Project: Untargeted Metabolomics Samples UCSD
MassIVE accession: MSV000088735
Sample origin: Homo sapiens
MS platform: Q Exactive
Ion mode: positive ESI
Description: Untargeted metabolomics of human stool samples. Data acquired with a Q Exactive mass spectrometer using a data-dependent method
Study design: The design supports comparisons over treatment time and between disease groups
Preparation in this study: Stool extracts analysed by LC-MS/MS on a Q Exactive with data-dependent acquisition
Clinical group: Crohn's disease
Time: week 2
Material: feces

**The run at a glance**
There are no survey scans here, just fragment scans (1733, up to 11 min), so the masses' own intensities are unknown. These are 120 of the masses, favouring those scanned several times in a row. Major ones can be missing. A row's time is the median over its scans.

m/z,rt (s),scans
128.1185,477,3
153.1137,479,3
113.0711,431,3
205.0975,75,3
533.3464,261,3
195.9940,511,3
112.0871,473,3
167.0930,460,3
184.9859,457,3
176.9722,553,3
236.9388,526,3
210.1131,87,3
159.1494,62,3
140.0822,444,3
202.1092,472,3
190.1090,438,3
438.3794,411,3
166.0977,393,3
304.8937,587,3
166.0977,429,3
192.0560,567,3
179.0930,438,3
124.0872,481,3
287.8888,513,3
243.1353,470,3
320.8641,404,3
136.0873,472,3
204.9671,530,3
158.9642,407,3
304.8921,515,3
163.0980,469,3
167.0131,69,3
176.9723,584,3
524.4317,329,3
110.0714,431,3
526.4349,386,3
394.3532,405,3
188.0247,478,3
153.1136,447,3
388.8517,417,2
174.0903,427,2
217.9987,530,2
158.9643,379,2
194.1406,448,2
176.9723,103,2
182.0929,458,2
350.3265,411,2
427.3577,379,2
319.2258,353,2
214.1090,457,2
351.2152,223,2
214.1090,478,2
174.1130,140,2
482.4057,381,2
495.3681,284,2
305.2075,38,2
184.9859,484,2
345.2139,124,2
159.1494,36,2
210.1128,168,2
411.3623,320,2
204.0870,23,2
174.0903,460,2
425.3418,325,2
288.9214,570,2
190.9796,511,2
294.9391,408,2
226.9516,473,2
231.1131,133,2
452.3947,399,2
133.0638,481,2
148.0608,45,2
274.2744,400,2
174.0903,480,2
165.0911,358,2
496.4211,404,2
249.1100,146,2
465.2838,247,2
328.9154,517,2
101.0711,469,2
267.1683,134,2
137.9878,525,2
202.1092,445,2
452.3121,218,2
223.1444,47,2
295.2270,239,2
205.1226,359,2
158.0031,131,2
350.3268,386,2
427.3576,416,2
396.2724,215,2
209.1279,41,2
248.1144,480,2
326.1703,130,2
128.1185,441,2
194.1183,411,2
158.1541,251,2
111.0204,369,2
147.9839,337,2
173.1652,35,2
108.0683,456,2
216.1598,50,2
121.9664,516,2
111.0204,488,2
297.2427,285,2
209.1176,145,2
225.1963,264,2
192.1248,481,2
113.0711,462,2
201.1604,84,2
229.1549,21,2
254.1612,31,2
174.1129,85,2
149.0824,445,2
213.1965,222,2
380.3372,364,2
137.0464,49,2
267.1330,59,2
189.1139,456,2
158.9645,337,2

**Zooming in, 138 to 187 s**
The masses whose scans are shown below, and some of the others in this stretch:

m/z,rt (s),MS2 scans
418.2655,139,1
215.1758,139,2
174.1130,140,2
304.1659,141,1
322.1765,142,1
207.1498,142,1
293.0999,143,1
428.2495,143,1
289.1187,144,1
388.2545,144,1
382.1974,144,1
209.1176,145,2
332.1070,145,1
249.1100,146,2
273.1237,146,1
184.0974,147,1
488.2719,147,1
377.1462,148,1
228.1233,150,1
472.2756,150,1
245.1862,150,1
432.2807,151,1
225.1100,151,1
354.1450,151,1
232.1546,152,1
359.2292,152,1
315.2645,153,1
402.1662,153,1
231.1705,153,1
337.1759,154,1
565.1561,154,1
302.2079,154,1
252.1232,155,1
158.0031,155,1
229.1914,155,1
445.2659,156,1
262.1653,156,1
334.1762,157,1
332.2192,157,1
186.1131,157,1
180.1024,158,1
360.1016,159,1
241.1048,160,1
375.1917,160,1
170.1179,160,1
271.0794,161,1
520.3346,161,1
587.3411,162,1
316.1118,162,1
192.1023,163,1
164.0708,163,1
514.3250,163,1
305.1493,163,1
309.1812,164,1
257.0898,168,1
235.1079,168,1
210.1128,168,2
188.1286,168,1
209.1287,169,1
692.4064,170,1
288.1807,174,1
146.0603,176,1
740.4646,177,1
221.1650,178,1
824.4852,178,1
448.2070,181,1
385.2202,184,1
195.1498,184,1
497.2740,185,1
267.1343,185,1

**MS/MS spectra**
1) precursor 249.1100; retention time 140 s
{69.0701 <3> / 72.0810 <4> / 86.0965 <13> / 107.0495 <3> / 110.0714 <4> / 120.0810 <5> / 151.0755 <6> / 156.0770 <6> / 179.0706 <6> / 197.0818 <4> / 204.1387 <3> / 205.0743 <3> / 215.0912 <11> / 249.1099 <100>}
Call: Small ions: 156.0770 C6H10N3O2+, 120.0810 C8H10N+, 110.0714 C5H8N3+, 86.0965 C5H12N+, 72.0810 C4H10N+.

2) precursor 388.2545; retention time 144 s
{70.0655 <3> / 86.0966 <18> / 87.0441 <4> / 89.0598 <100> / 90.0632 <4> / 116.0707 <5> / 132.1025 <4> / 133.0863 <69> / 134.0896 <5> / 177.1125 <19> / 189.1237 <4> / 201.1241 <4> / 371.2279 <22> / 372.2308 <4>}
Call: Losses from the precursor: NH3 to 371.2279. [M+NH4]+ of C16H34O9, probably Octaethylene glycol, OCCOCCOCCOCCOCCOCCOCCOCCO. Confidence 0.88. Likely class: Organooxygen compounds.
Possible structures for C16H34O9 [M+NH4]+ (probability): Octaethylene glycol, OCCOCCOCCOCCOCCOCCOCCOCCO (0.88) | something else (0.12)

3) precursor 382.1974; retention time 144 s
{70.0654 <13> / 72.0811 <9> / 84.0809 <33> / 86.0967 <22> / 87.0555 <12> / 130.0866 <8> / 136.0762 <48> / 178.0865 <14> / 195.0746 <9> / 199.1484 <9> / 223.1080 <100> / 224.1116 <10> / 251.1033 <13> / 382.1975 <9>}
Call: Tentatively Ser-Tyr-Ile, CCC(C)C(NC(=O)C(Cc1ccc(O)cc1)NC(=O)C(N)CO)C(=O)O or a related isomer (C18H27N3O6, [M+H]+). Confidence 0.51.
Possible structures for C18H27N3O6 [M+H]+ (probability): Ser-Tyr-Ile, CCC(C)C(NC(=O)C(Cc1ccc(O)cc1)NC(=O)C(N)CO)C(=O)O (0.17) | Ser-Tyr-Leu, CC(C)CC(NC(=O)C(Cc1ccc(O)cc1)NC(=O)C(N)CO)C(=O)O (0.13) | something else (0.70)

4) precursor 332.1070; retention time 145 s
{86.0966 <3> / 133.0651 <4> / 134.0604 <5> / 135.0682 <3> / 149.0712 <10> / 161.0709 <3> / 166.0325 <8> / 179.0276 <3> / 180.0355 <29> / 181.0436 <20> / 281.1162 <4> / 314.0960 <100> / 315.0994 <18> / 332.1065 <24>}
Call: Ion C16H18N3O3S+, likely [M+H]+ of C16H17N3O3S; structure open. Confidence 1.00. Likely class: Benzimidazoles.
Possible structures for C16H17N3O3S [M+H]+ (probability): COc1ccc2nc(SCc3[nH]cc(C)c(=O)c3CO)[nH]c2c1 (in silico) (0.16) | COc1ccc2nc(S(=O)Cc3[nH]cc(C)c(=O)c3C)[nH]c2c1 (0.05) | something else (0.79)

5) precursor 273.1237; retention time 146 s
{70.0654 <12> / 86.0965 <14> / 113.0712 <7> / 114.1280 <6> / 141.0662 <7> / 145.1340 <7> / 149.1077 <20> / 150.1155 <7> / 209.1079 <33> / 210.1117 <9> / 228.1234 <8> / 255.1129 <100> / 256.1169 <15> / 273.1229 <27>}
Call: Ion C15H17N2O3+, likely [M+H]+ of C15H16N2O3; structure open. Confidence 0.74.

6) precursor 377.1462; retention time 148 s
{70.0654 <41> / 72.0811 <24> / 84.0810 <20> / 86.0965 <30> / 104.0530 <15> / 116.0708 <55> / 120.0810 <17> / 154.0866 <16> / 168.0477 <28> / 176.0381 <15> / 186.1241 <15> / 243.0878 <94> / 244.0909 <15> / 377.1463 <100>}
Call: [M+H]+ of C17H20N4O6; best candidate, uncertain: Riboflavin, Cc1cc2nc3c(=O)[nH]c(=O)nc-3n(CC(O)C(O)C(O)CO)c2cc1C. Confidence 0.68. Likely class: Pteridines and derivatives.
Possible structures for C17H20N4O6 [M+H]+ (probability): Riboflavin, Cc1cc2nc3c(=O)[nH]c(=O)nc-3n(CC(O)C(O)C(O)CO)c2cc1C (0.68) | Cc1cc2nc3[nH]c(=O)n(CC(O)C(O)C(O)CO)c(=O)c3nc2cc1C (0.10) | Cc1cc2nc(-c3nnco3)c(=O)n(CC(O)C(O)C(O)CO)c2cc1C (0.07) | Cc1cccc2c1nc1c(=O)n(C)c(=O)nc-1n2CC(O)C(O)C(O)CO (0.04) | something else (0.11)

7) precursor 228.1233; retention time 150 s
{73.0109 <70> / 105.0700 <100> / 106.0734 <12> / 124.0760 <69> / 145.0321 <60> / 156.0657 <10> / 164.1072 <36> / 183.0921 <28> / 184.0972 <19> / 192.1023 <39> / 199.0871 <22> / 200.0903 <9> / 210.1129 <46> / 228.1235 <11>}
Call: Losses from the precursor: H2O to 210.1129, 2 H2O to 192.1023, CH2O2 + H2O to 164.1072. Ion C11H18NO4+, likely [M+H]+ of C11H17NO4; structure open. Confidence 0.83.

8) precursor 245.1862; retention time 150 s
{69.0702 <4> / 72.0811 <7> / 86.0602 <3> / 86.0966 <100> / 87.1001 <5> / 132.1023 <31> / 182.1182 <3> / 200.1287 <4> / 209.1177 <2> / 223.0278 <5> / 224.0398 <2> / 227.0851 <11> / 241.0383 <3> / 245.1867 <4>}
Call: Ion C12H25N2O3+, likely [M+H]+ of C12H24N2O3; structure open. Confidence 0.95. Likely class: Carboxylic acids and derivatives.

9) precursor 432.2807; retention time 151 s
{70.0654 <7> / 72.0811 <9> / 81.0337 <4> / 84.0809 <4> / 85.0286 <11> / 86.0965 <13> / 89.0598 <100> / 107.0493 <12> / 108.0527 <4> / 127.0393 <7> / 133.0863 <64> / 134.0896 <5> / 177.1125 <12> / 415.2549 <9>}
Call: [M+NH4]+ of C18H38O10, probably Nonaethylene glycol, OCCOCCOCCOCCOCCOCCOCCOCCOCCO. Confidence 0.81. Likely class: Organooxygen compounds.
Possible structures for C18H38O10 [M+NH4]+ (probability): Nonaethylene glycol, OCCOCCOCCOCCOCCOCCOCCOCCOCCO (0.81) | something else (0.19)

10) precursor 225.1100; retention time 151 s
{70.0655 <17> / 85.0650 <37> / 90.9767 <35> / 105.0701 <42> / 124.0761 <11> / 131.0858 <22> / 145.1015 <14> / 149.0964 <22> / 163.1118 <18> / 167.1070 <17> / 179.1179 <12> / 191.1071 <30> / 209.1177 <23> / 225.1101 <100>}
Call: Small ions: 85.0650 C5H9O+, 70.0655 C4H8N+.

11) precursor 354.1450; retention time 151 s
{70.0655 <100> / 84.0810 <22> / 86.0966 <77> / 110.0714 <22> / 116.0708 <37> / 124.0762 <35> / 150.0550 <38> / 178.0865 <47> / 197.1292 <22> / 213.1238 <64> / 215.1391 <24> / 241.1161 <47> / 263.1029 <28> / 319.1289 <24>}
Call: Small ions: 124.0762 C7H10NO+, 116.0708 C5H10NO2+, 86.0966 C5H12N+, 84.0810 C5H10N+, 70.0655 C4H8N+. Ranked ion formulas (unconfirmed): C19H20N3O4+, score 0.55. The first would be C19H19N3O4 as [M+H]+.

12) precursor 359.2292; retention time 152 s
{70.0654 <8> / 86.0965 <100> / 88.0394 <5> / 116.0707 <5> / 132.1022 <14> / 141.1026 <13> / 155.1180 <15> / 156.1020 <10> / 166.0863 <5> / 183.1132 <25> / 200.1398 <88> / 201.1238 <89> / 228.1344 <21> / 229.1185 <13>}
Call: Tentatively Asn-Leu-Ile, CCC(C)C(NC(=O)C(CC(C)C)NC(=O)C(N)CC(N)=O)C(=O)O or a related isomer (C16H30N4O5, [M+H]+). Confidence 0.52. Likely class: Polypeptides.

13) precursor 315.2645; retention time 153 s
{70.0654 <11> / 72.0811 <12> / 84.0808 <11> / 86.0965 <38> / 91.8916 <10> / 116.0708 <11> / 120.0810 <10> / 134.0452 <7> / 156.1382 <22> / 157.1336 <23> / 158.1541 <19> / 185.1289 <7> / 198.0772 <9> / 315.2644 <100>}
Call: Ion C17H35N2O3+, likely [M+H]+ of C17H34N2O3; structure open. Confidence 0.77.

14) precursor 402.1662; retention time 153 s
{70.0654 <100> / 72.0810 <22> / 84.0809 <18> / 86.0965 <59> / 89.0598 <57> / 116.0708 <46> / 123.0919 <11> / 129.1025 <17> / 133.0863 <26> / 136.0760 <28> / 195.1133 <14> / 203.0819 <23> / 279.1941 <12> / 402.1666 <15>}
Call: Small ions: 136.0760 C8H10NO+, 116.0708 C5H10NO2+, 89.0598 C4H9O2+, 86.0965 C5H12N+, 70.0654 C4H8N+. Ranked ion formulas (unconfirmed): C20H24N3O6+, score 0.72. The first would be C20H23N3O6 as [M+H]+.

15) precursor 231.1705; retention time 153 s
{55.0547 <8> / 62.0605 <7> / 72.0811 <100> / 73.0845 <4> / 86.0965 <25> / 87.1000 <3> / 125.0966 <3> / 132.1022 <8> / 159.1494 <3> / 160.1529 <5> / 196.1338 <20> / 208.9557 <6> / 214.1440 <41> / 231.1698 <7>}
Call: Losses from the precursor: NH3 to 214.1440, H2O + NH3 to 196.1338. Ion C11H23N2O3+, likely [M+H]+ of C11H22N2O3; structure open. Confidence 0.97. Likely class: Carboxylic acids and derivatives.
Possible structures for C11H22N2O3 [M+H]+ (probability): Valylleucine, CC(C)CC(NC(=O)C(N)C(C)C)C(=O)O (0.17) | ValylIsoleucine, CCC(C)C(NC(=O)C(N)C(C)C)C(=O)O (0.11) | something else (0.72)

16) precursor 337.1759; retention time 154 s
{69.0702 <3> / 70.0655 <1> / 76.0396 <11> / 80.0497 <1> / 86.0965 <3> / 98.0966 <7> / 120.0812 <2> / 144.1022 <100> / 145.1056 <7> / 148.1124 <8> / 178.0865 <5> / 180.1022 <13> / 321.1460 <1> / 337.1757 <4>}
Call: Ion C17H25N2O5+, likely [M+H]+ of C17H24N2O5; structure open. Confidence 0.96. Likely class: Carboxylic acids and derivatives.
Possible structures for C17H24N2O5 [M+H]+ (probability): CCC(C)C(NCC(=O)O)C(=O)NC(Cc1ccccc1)C(=O)O (in silico) (0.16) | something else (0.84)

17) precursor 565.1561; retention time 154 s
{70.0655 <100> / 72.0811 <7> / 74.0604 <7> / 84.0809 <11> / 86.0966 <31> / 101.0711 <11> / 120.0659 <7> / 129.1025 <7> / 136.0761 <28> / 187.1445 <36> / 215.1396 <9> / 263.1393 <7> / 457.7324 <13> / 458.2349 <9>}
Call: Small ions: 136.0761 C8H10NO+, 101.0711 C4H9N2O+, 86.0966 C5H12N+, 84.0809 C5H10N+, 70.0655 C4H8N+.

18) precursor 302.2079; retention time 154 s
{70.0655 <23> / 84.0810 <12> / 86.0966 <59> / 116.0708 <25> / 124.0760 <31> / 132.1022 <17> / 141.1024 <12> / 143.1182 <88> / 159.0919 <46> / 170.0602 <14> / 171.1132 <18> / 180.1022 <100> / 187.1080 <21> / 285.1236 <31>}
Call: Ion C14H28N3O4+, likely [M+H]+ of C14H27N3O4; structure open. Confidence 0.91.
Possible structures for C14H27N3O4 [M+H]+ (probability): Gly-Ile-Ile, CCC(C)C(NC(=O)C(NC(=O)CN)C(C)CC)C(=O)O (0.07) | Gly-Leu-Ile, CCC(C)C(NC(=O)C(CC(C)C)NC(=O)CN)C(=O)O (0.04) | Gly-Ile-Leu, CCC(C)C(NC(=O)CN)C(=O)NC(CC(C)C)C(=O)O (0.03) | something else (0.86)

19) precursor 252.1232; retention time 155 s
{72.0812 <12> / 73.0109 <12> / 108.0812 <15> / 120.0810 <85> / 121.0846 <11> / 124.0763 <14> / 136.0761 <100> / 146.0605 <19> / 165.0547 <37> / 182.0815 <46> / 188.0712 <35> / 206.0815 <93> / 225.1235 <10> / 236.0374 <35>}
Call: Losses from the precursor: C2H6O to 206.0815, C5H8O4 to 120.0810. [M+H]+ of C13H17NO4; probably Tyr-C4:0, CCCC(=O)NC(Cc1ccc(O)cc1)C(=O)O or a near isomer. Confidence 0.77. Likely class: Carboxylic acids and derivatives.
Possible structures for C13H17NO4 [M+H]+ (probability): Tyr-C4:0, CCCC(=O)NC(Cc1ccc(O)cc1)C(=O)O (0.45) | CC(C)C(=O)NC(Cc1ccc(O)cc1)C(=O)O (0.03) | something else (0.52)

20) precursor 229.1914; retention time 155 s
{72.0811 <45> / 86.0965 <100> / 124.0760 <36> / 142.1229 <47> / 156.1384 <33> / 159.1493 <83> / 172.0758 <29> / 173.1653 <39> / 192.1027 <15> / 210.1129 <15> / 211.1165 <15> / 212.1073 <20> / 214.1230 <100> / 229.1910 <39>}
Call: Best ion formula, uncertain: C12H25N2O2+. Confidence 0.80.

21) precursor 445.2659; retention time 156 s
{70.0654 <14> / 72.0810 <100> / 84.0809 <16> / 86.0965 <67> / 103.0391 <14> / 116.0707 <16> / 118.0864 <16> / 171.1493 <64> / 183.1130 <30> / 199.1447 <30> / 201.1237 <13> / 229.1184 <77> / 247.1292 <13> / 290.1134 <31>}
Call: Ion C20H37N4O7+, likely [M+H]+ of C20H36N4O7; structure open. Confidence 0.95. Likely class: Polypeptides.
Possible structures for C20H36N4O7 [M+H]+ (probability): CC(C)C(N)C(=O)NC(C(=O)NC(CCC(=O)O)C(=O)NC(C(=O)O)C(C)C)C(C)C (in silico) (0.19) | something else (0.81)

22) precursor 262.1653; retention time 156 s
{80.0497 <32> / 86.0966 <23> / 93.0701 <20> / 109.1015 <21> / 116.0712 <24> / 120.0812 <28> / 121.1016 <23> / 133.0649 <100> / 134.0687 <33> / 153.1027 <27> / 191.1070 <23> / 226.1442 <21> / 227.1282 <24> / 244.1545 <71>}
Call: Losses from the precursor: H2O to 244.1545, H2O + NH3 to 227.1282, 2 H2O to 226.1442. Best ion formula, uncertain: C12H24NO5+. Confidence 0.80.

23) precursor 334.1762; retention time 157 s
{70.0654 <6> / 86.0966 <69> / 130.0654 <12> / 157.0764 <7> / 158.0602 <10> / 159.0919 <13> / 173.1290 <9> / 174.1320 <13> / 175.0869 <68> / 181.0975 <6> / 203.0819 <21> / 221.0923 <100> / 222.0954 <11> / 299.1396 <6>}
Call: Ion C17H24N3O4+, likely [M+H]+ of C17H23N3O4; structure open. Confidence 0.94.
Possible structures for C17H23N3O4 [M+H]+ (probability): CC(C)CC(N)C(=O)NC(CC1C(=O)Nc2ccccc21)C(=O)O (in silico) (0.11) | something else (0.89)

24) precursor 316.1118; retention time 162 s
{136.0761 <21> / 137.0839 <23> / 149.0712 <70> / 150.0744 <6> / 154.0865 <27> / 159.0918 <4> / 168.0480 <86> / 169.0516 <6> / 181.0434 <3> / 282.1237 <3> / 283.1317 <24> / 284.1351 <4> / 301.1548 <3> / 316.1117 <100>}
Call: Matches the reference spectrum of Omeprazole 4-desmethylthioether. Formula C16H17N3O2S, ion [M+H]+, structure COc1ccc2[nH]c(SCc3ncc(C)c(O)c3C)nc2c1. No standard was run, so an isomer is possible. Belongs to Benzimidazoles.

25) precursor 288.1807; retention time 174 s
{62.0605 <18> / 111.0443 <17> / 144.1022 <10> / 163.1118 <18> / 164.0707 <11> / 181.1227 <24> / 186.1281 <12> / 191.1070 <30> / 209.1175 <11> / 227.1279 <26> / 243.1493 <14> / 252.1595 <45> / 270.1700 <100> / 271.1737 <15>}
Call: Ion C14H26NO5+, likely [M+H]+ of C14H25NO5; structure open. Confidence 0.95.
Possible structures for C14H25NO5 [M+H]+ (probability): O=C(O)CCCCCCCC(=O)CCC(=O)NCCO (0.31) | something else (0.69)

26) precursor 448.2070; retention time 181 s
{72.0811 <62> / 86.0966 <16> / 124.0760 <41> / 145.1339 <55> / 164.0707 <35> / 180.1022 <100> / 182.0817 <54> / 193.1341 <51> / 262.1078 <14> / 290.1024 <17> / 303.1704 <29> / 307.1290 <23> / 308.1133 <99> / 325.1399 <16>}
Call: Ion formula C22H30N3O7+; adduct and structure open. Confidence 0.99.

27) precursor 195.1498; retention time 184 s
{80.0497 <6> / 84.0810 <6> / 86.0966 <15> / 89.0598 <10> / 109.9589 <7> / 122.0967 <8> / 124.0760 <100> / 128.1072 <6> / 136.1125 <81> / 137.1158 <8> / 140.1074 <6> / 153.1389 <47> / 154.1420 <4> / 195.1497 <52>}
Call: Ion formula C11H19N2O+; adduct and structure open. Confidence 0.99.

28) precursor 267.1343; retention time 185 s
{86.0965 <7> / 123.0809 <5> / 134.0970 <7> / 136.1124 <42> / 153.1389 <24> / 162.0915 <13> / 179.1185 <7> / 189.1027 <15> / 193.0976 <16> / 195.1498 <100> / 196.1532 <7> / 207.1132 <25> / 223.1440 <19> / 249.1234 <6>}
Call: Ion C13H19N2O4+, likely [M+H]+ of C13H18N2O4; structure open. Confidence 0.94.
Possible structures for C13H18N2O4 [M+H]+ (probability): CC(=O)NCCCCCn1c(C=O)ccc1C(=O)O (in silico) (0.13) | CC(=O)NCCCCC1=C(C(=O)O)N2C(=O)CC2C1 (0.04) | CC(=O)NCCCCCn1cccc1C(=O)C(=O)O (in silico) (0.03) | something else (0.80)

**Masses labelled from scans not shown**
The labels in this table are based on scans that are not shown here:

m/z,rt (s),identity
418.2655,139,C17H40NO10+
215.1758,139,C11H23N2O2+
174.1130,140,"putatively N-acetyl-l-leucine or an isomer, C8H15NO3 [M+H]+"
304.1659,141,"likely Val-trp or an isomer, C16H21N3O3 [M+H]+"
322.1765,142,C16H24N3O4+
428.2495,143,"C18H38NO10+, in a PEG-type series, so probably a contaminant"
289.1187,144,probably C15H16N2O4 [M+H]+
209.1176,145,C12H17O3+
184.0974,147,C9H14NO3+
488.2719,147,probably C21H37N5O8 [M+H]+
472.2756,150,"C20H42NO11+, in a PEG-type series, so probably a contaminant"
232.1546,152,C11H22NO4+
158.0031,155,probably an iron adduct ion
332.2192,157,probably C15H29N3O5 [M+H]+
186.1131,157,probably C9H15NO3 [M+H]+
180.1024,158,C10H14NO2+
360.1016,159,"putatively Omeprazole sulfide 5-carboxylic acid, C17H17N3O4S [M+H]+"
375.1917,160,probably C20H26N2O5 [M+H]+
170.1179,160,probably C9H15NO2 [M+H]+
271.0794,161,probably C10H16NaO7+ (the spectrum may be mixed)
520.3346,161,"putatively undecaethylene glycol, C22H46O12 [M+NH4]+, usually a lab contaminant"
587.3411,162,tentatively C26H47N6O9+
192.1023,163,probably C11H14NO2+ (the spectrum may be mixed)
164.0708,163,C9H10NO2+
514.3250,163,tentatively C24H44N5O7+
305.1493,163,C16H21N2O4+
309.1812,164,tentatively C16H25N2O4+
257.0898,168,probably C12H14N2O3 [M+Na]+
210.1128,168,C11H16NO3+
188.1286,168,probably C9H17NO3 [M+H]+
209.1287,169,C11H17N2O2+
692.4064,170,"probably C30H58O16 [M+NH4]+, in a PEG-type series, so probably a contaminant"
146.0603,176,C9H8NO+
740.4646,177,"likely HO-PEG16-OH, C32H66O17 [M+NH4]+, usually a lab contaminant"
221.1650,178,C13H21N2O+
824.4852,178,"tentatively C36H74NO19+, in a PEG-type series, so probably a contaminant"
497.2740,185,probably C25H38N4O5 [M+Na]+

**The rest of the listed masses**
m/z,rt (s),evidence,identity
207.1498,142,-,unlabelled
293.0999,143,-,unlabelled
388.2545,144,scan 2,"likely Octaethylene glycol, C16H34O9 [M+NH4]+, usually a lab contaminant"
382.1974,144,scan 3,"tentatively Ser-Tyr-Ile or an isomer, C18H27N3O6 [M+H]+"
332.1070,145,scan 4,probably C16H17N3O3S [M+H]+
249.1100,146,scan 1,unlabelled
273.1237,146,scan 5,probably C15H16N2O3 [M+H]+
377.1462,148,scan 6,"tentatively Riboflavin, C17H20N4O6 [M+H]+"
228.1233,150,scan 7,probably C11H17NO4 [M+H]+
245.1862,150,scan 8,probably C12H24N2O3 [M+H]+
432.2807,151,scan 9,"likely Nonaethylene glycol, C18H38O10 [M+NH4]+, usually a lab contaminant"
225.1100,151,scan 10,unlabelled
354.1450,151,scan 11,unlabelled
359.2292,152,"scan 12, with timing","tentatively Asn-Leu-Ile or an isomer, C16H30N4O5 [M+H]+, though it may just be [M+2Na-H]+ of the molecule that gives 315.2645 (C17H34N2O3)"
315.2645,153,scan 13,probably C17H34N2O3 [M+H]+
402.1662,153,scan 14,unlabelled
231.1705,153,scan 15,probably C11H22N2O3 [M+H]+
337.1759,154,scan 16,probably C17H24N2O5 [M+H]+
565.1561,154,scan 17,unlabelled
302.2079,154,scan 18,probably C14H27N3O4 [M+H]+
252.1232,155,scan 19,"likely Tyr-C4:0 or an isomer, C13H17NO4 [M+H]+"
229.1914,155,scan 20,tentatively C12H25N2O2+
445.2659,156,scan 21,probably C20H36N4O7 [M+H]+
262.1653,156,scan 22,tentatively C12H24NO5+
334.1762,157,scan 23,probably C17H23N3O4 [M+H]+
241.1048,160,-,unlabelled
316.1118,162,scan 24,"putatively Omeprazole 4-desmethylthioether, C16H17N3O2S [M+H]+"
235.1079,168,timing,probably [M+H]+ of the molecule that gives 257.0898 (C12H14N2O3)
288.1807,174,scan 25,probably C14H25NO5 [M+H]+
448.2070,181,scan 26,C22H30N3O7+
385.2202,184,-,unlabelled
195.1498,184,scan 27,C11H19N2O+
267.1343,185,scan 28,probably C13H18N2O4 [M+H]+

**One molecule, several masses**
- At 168 s, 2 masses probably come from one molecule, C12H14N2O3: 257.0898 [M+Na]+ and 235.1079 [M+H]+.